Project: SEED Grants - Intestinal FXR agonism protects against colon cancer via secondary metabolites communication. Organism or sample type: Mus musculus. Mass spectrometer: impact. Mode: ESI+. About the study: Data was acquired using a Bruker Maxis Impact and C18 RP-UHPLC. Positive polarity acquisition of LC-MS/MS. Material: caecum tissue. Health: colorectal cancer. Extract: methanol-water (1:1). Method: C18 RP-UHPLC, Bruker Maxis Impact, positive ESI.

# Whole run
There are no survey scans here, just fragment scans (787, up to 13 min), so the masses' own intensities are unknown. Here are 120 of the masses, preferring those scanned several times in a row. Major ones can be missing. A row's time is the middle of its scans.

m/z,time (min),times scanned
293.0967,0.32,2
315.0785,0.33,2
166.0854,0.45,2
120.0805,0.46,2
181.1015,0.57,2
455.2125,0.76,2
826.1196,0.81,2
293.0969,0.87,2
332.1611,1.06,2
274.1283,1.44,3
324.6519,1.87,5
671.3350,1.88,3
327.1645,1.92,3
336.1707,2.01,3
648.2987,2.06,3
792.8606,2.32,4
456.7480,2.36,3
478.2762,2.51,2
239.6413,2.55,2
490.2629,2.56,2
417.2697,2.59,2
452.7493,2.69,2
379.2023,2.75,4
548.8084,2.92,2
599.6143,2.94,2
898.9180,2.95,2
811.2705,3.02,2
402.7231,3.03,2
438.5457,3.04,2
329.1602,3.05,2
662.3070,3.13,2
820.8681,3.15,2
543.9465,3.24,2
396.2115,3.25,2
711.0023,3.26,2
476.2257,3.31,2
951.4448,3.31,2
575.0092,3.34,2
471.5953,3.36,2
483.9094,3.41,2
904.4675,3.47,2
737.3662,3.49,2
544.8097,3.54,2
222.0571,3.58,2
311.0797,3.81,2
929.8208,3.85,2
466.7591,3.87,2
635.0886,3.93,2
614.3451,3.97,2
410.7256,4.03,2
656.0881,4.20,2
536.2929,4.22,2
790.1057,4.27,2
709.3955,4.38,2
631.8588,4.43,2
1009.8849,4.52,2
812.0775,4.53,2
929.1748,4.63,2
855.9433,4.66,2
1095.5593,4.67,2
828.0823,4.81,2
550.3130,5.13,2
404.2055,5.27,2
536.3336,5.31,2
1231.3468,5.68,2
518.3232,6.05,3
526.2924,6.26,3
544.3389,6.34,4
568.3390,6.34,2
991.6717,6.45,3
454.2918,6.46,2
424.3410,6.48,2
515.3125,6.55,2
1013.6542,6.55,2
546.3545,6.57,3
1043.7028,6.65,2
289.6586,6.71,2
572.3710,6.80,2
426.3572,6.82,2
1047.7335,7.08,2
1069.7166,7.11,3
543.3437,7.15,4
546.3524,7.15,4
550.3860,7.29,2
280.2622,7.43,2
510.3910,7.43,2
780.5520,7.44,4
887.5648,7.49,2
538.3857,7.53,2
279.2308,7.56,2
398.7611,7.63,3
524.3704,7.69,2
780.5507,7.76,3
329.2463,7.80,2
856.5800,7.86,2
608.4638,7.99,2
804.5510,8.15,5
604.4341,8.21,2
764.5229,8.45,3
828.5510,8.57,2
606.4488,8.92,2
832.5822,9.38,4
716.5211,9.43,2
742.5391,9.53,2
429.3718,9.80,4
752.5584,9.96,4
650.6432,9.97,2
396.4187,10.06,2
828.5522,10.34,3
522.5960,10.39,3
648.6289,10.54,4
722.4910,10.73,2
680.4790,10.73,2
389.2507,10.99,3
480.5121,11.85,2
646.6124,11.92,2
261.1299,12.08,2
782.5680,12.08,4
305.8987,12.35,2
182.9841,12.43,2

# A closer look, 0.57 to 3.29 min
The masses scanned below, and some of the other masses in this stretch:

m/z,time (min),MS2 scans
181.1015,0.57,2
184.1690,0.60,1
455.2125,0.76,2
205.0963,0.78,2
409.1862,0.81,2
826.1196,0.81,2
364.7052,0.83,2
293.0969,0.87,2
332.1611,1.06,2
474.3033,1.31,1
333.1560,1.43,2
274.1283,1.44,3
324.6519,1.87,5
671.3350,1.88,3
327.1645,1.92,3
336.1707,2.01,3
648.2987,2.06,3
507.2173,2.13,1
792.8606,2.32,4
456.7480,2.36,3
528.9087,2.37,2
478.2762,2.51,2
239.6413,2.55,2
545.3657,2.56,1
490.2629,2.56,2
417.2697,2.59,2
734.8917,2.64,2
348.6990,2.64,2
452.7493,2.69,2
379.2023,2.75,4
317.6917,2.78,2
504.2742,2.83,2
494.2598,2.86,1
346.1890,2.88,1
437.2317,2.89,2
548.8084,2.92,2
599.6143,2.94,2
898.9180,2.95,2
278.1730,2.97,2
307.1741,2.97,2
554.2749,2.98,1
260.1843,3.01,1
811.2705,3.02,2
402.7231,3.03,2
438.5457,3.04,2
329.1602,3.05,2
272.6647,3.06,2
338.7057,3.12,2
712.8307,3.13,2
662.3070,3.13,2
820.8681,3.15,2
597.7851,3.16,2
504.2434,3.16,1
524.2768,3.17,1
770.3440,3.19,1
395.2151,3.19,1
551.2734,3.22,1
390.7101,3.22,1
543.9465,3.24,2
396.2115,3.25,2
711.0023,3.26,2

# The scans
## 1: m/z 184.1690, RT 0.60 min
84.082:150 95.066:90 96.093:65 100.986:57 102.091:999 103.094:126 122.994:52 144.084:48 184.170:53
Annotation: Likely formula C11H21NO ([M+H]+, ion C11H22NO+). This scan alone may not settle the call. Confidence 0.83.
Peak assignments:
184.170: C11H22NO+ precursor
102.091: C5H12NO+ loss of C6H10

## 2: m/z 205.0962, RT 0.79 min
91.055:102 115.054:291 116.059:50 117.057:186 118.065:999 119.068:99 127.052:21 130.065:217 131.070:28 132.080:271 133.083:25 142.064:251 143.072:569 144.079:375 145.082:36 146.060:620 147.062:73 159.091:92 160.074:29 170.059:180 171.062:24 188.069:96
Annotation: Level 2: Tryptophan | C11H12N2O2 | [M+H]+ | NC(Cc1c[nH]c2ccccc12)C(=O)O. Compound class: Indoles and derivatives.
Peak assignments:
188.069: C11H10NO2+ loss of NH3
170.059: C11H8NO+ loss of H2O + NH3
159.091: C10H11N2+ tryptophan immonium
146.060: C9H8NO+ loss of C2H5NO
143.072: C10H9N+•
142.064: C10H8N+ loss of CH5NO2
132.080: C9H10N+ from *Cc1c[nH]c2ccccc12
130.065: C9H8N+ indolylmethyl (quinolinium)
118.065: C8H8N+ from *c1c[nH]c2ccccc12
117.057: C8H7N+•
115.054: C9H7+ loss of C2H6N2O2
91.055: C7H7+

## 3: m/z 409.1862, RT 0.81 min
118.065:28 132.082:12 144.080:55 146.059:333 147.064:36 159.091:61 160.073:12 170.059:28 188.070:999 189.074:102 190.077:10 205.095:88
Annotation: Composition C22H25N4O4+; not identified further. Confidence 0.99. Class: Indoles and derivatives.
Peak assignments:
188.070: C11H10NO2+
159.091: C10H11N2+
146.059: C9H8NO+
144.080: C10H10N+

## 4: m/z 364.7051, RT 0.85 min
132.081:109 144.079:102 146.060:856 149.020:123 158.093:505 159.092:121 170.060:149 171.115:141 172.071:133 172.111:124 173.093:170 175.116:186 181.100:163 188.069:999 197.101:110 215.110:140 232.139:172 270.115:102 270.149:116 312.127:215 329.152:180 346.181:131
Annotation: Small ions: 159.092 C10H11N2+, 132.081 C9H10N+.

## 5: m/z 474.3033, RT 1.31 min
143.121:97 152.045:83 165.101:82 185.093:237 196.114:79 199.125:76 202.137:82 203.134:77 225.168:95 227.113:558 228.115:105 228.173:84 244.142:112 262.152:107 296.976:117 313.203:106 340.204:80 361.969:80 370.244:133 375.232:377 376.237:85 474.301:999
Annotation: Small ions: 152.045 C6H6N3O2+.

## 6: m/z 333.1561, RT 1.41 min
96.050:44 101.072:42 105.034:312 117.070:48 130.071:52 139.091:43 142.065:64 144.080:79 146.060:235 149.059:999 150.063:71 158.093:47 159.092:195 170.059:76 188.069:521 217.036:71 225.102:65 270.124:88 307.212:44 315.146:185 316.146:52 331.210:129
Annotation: Mass differences fit H2O to 315.146. Small ions: 159.092 C10H11N2+, 144.080 C10H10N+, 142.065 C10H8N+.

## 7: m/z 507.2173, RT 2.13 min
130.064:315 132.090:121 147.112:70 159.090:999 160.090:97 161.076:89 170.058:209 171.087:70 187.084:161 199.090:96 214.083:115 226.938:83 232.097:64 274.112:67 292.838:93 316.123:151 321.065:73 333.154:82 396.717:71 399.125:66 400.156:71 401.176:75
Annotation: Small ions: 171.087 C6H11N4O2+, 147.112 C6H15N2O2+.

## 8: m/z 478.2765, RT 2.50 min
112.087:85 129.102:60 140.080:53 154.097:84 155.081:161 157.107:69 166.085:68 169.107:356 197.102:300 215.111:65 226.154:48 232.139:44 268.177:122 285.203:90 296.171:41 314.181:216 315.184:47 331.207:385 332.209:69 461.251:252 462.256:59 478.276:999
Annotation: Likely formula C22H35N7O5 ([M+H]+, ion C22H36N7O5+). Confidence 0.95. Class: Polypeptides.
Peak assignments:
478.276: C22H36N7O5+ precursor
461.251: C22H33N6O5+ loss of NH3
331.207: C13H27N6O4+
314.181: C13H24N5O4+
296.171: C13H22N5O3+
285.203: C12H25N6O2+
268.177: C12H22N5O2+
232.139: C8H18N5O3+
226.154: C11H20N3O2+
197.102: C8H13N4O2+
169.107: C7H13N4O+
157.107: C6H13N4O+
155.081: C7H11N2O2+
154.097: C7H12N3O+
129.102: C6H13N2O+
112.087: C5H10N3+
Chance of each structure for C22H35N7O5 [M+H]+:
0.17 CC(C)C(NC(=O)CNC(=O)C(N)CCCNC(=N)N)C(=O)NC(Cc1ccccc1)C(=O)O (in silico)
0.83 none of these

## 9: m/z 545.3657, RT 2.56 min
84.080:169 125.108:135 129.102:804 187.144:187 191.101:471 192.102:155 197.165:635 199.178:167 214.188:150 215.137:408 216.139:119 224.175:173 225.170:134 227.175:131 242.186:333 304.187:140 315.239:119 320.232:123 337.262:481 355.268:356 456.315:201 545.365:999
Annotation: Small ions: 125.108 C7H13N2+, 84.080 C5H10N+.

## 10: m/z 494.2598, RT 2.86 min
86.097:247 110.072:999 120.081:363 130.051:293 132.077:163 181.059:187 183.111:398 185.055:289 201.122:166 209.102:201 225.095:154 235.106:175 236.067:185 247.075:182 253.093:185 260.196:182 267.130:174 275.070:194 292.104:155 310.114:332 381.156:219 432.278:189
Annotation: Small ions: 120.081 C8H10N+.

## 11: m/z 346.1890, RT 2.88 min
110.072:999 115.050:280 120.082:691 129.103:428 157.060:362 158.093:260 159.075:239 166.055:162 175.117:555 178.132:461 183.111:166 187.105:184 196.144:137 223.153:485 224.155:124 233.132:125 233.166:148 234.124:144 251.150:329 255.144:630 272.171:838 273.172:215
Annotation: Small ions: 157.060 C6H9N2O3+, 115.050 C4H7N2O2+.

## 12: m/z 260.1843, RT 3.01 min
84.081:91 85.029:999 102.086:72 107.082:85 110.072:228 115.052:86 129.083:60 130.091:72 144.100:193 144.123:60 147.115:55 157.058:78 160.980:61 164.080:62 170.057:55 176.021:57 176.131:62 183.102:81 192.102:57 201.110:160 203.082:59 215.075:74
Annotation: Ion formula probably C13H26NO4+.

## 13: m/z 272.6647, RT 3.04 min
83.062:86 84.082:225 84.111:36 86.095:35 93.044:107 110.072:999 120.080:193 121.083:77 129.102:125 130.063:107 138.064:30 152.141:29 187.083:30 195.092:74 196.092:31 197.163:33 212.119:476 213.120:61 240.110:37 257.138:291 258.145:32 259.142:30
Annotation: Unassigned.

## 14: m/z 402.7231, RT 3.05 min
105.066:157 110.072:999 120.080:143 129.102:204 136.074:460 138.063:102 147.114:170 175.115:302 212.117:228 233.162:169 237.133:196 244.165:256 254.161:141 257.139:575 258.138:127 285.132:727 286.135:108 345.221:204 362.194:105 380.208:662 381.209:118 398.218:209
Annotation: Small ions: 120.080 C8H10N+, 105.066 C3H9N2O2+.

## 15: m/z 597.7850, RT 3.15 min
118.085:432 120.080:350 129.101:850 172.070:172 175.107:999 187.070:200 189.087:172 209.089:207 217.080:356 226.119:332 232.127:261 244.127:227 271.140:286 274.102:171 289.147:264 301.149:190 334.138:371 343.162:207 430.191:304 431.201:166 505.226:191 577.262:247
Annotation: Small ions: 120.080 C8H10N+.

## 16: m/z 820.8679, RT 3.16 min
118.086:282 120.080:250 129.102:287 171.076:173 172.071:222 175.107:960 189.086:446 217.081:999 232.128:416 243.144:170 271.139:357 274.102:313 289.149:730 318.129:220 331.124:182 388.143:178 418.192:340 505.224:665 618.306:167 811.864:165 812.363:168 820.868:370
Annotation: Small ions: 172.071 C6H10N3O3+, 171.076 C7H11N2O3+, 120.080 C8H10N+, 118.086 C5H12NO2+.

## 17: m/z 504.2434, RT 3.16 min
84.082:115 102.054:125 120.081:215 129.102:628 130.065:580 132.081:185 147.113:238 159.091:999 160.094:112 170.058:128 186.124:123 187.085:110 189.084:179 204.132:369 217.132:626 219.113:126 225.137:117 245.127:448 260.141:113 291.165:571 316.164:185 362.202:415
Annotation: Small ions: 159.091 C10H11N2+, 147.113 C6H15N2O2+, 132.081 C9H10N+, 130.065 C9H8N+, 120.081 C8H10N+.

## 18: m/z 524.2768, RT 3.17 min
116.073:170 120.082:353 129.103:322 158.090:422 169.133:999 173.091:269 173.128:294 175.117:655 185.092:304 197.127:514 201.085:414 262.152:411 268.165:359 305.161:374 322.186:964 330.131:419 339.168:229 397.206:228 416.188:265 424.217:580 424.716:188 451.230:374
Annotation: Small ions: 173.091 C7H13N2O3+, 129.103 C6H13N2O+.

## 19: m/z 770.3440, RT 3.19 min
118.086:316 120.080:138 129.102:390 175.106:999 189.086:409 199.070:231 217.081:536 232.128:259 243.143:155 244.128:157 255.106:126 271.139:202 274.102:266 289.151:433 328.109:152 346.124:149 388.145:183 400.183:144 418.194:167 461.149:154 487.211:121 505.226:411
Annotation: Small ions: 118.086 C5H12NO2+.

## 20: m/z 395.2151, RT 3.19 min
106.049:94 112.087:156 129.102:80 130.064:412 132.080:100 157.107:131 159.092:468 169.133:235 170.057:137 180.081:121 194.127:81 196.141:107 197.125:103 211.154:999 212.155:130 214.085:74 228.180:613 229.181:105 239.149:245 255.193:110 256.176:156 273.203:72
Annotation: Tentative formulas, best first: C19H28N6NaO2+ 0.32. Small ions: 169.133 C9H17N2O+, 159.092 C10H11N2+, 132.080 C9H10N+, 129.102 C6H13N2O+.

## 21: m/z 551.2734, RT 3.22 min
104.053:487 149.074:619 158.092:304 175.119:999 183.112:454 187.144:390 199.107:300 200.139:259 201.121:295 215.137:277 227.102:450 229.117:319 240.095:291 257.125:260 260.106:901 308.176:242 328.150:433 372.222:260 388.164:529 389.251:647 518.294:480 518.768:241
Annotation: Small ions: 158.092 C6H12N3O2+.

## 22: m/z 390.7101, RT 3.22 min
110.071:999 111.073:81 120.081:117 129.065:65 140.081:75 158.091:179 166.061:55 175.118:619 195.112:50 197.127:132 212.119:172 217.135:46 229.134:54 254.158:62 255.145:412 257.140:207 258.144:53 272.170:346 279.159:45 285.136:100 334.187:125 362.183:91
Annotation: Small ions: 129.065 C5H9N2O2+, 120.081 C8H10N+, 110.071 C5H8N3+.

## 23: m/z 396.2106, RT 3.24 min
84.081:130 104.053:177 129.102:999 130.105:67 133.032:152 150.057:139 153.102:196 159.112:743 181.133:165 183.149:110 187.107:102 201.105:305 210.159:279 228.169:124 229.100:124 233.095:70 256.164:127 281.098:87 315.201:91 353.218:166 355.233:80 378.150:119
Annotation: Small ions: 84.081 C5H10N+.

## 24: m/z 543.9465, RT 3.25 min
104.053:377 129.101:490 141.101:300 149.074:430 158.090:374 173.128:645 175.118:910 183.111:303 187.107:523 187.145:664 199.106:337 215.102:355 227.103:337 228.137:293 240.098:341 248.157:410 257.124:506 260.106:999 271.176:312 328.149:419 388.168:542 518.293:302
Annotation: Unknown.

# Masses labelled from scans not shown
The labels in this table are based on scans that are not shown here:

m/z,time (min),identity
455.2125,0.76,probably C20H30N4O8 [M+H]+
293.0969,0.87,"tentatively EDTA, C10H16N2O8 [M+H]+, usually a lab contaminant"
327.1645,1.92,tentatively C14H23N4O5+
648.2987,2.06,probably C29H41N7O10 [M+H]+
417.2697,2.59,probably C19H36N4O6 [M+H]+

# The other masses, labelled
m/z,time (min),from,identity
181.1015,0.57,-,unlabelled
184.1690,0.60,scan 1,probably C11H21NO [M+H]+
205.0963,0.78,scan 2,"putatively Tryptophan, C11H12N2O2 [M+H]+"
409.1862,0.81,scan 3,C22H25N4O4+
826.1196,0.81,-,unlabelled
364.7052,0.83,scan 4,unlabelled
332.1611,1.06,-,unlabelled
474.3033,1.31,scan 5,unlabelled
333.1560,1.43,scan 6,unlabelled
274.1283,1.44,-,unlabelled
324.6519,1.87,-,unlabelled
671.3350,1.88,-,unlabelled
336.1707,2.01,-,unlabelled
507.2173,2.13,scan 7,unlabelled
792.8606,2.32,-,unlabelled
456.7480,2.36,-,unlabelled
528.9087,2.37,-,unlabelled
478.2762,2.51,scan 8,probably C22H35N7O5 [M+H]+
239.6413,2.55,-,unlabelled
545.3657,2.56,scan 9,unlabelled
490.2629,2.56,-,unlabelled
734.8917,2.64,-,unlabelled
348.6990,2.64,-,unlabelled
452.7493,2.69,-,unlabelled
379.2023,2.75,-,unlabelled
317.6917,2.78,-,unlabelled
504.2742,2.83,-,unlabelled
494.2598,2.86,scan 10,unlabelled
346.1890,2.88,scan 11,unlabelled
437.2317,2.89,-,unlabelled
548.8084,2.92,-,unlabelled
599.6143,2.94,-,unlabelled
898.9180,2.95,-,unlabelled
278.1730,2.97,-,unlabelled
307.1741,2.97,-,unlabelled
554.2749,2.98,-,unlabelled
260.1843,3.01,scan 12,tentatively C13H26NO4+
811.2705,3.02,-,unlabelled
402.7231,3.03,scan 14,unlabelled
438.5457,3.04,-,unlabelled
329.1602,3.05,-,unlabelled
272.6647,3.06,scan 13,unlabelled
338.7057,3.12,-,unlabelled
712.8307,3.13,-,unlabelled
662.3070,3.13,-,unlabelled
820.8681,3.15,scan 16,unlabelled
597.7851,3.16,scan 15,unlabelled
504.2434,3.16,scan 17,unlabelled
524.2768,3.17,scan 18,unlabelled
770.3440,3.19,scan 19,unlabelled
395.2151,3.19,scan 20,unlabelled
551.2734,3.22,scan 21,unlabelled
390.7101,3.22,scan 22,unlabelled
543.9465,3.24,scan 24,unlabelled
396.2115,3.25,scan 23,unlabelled
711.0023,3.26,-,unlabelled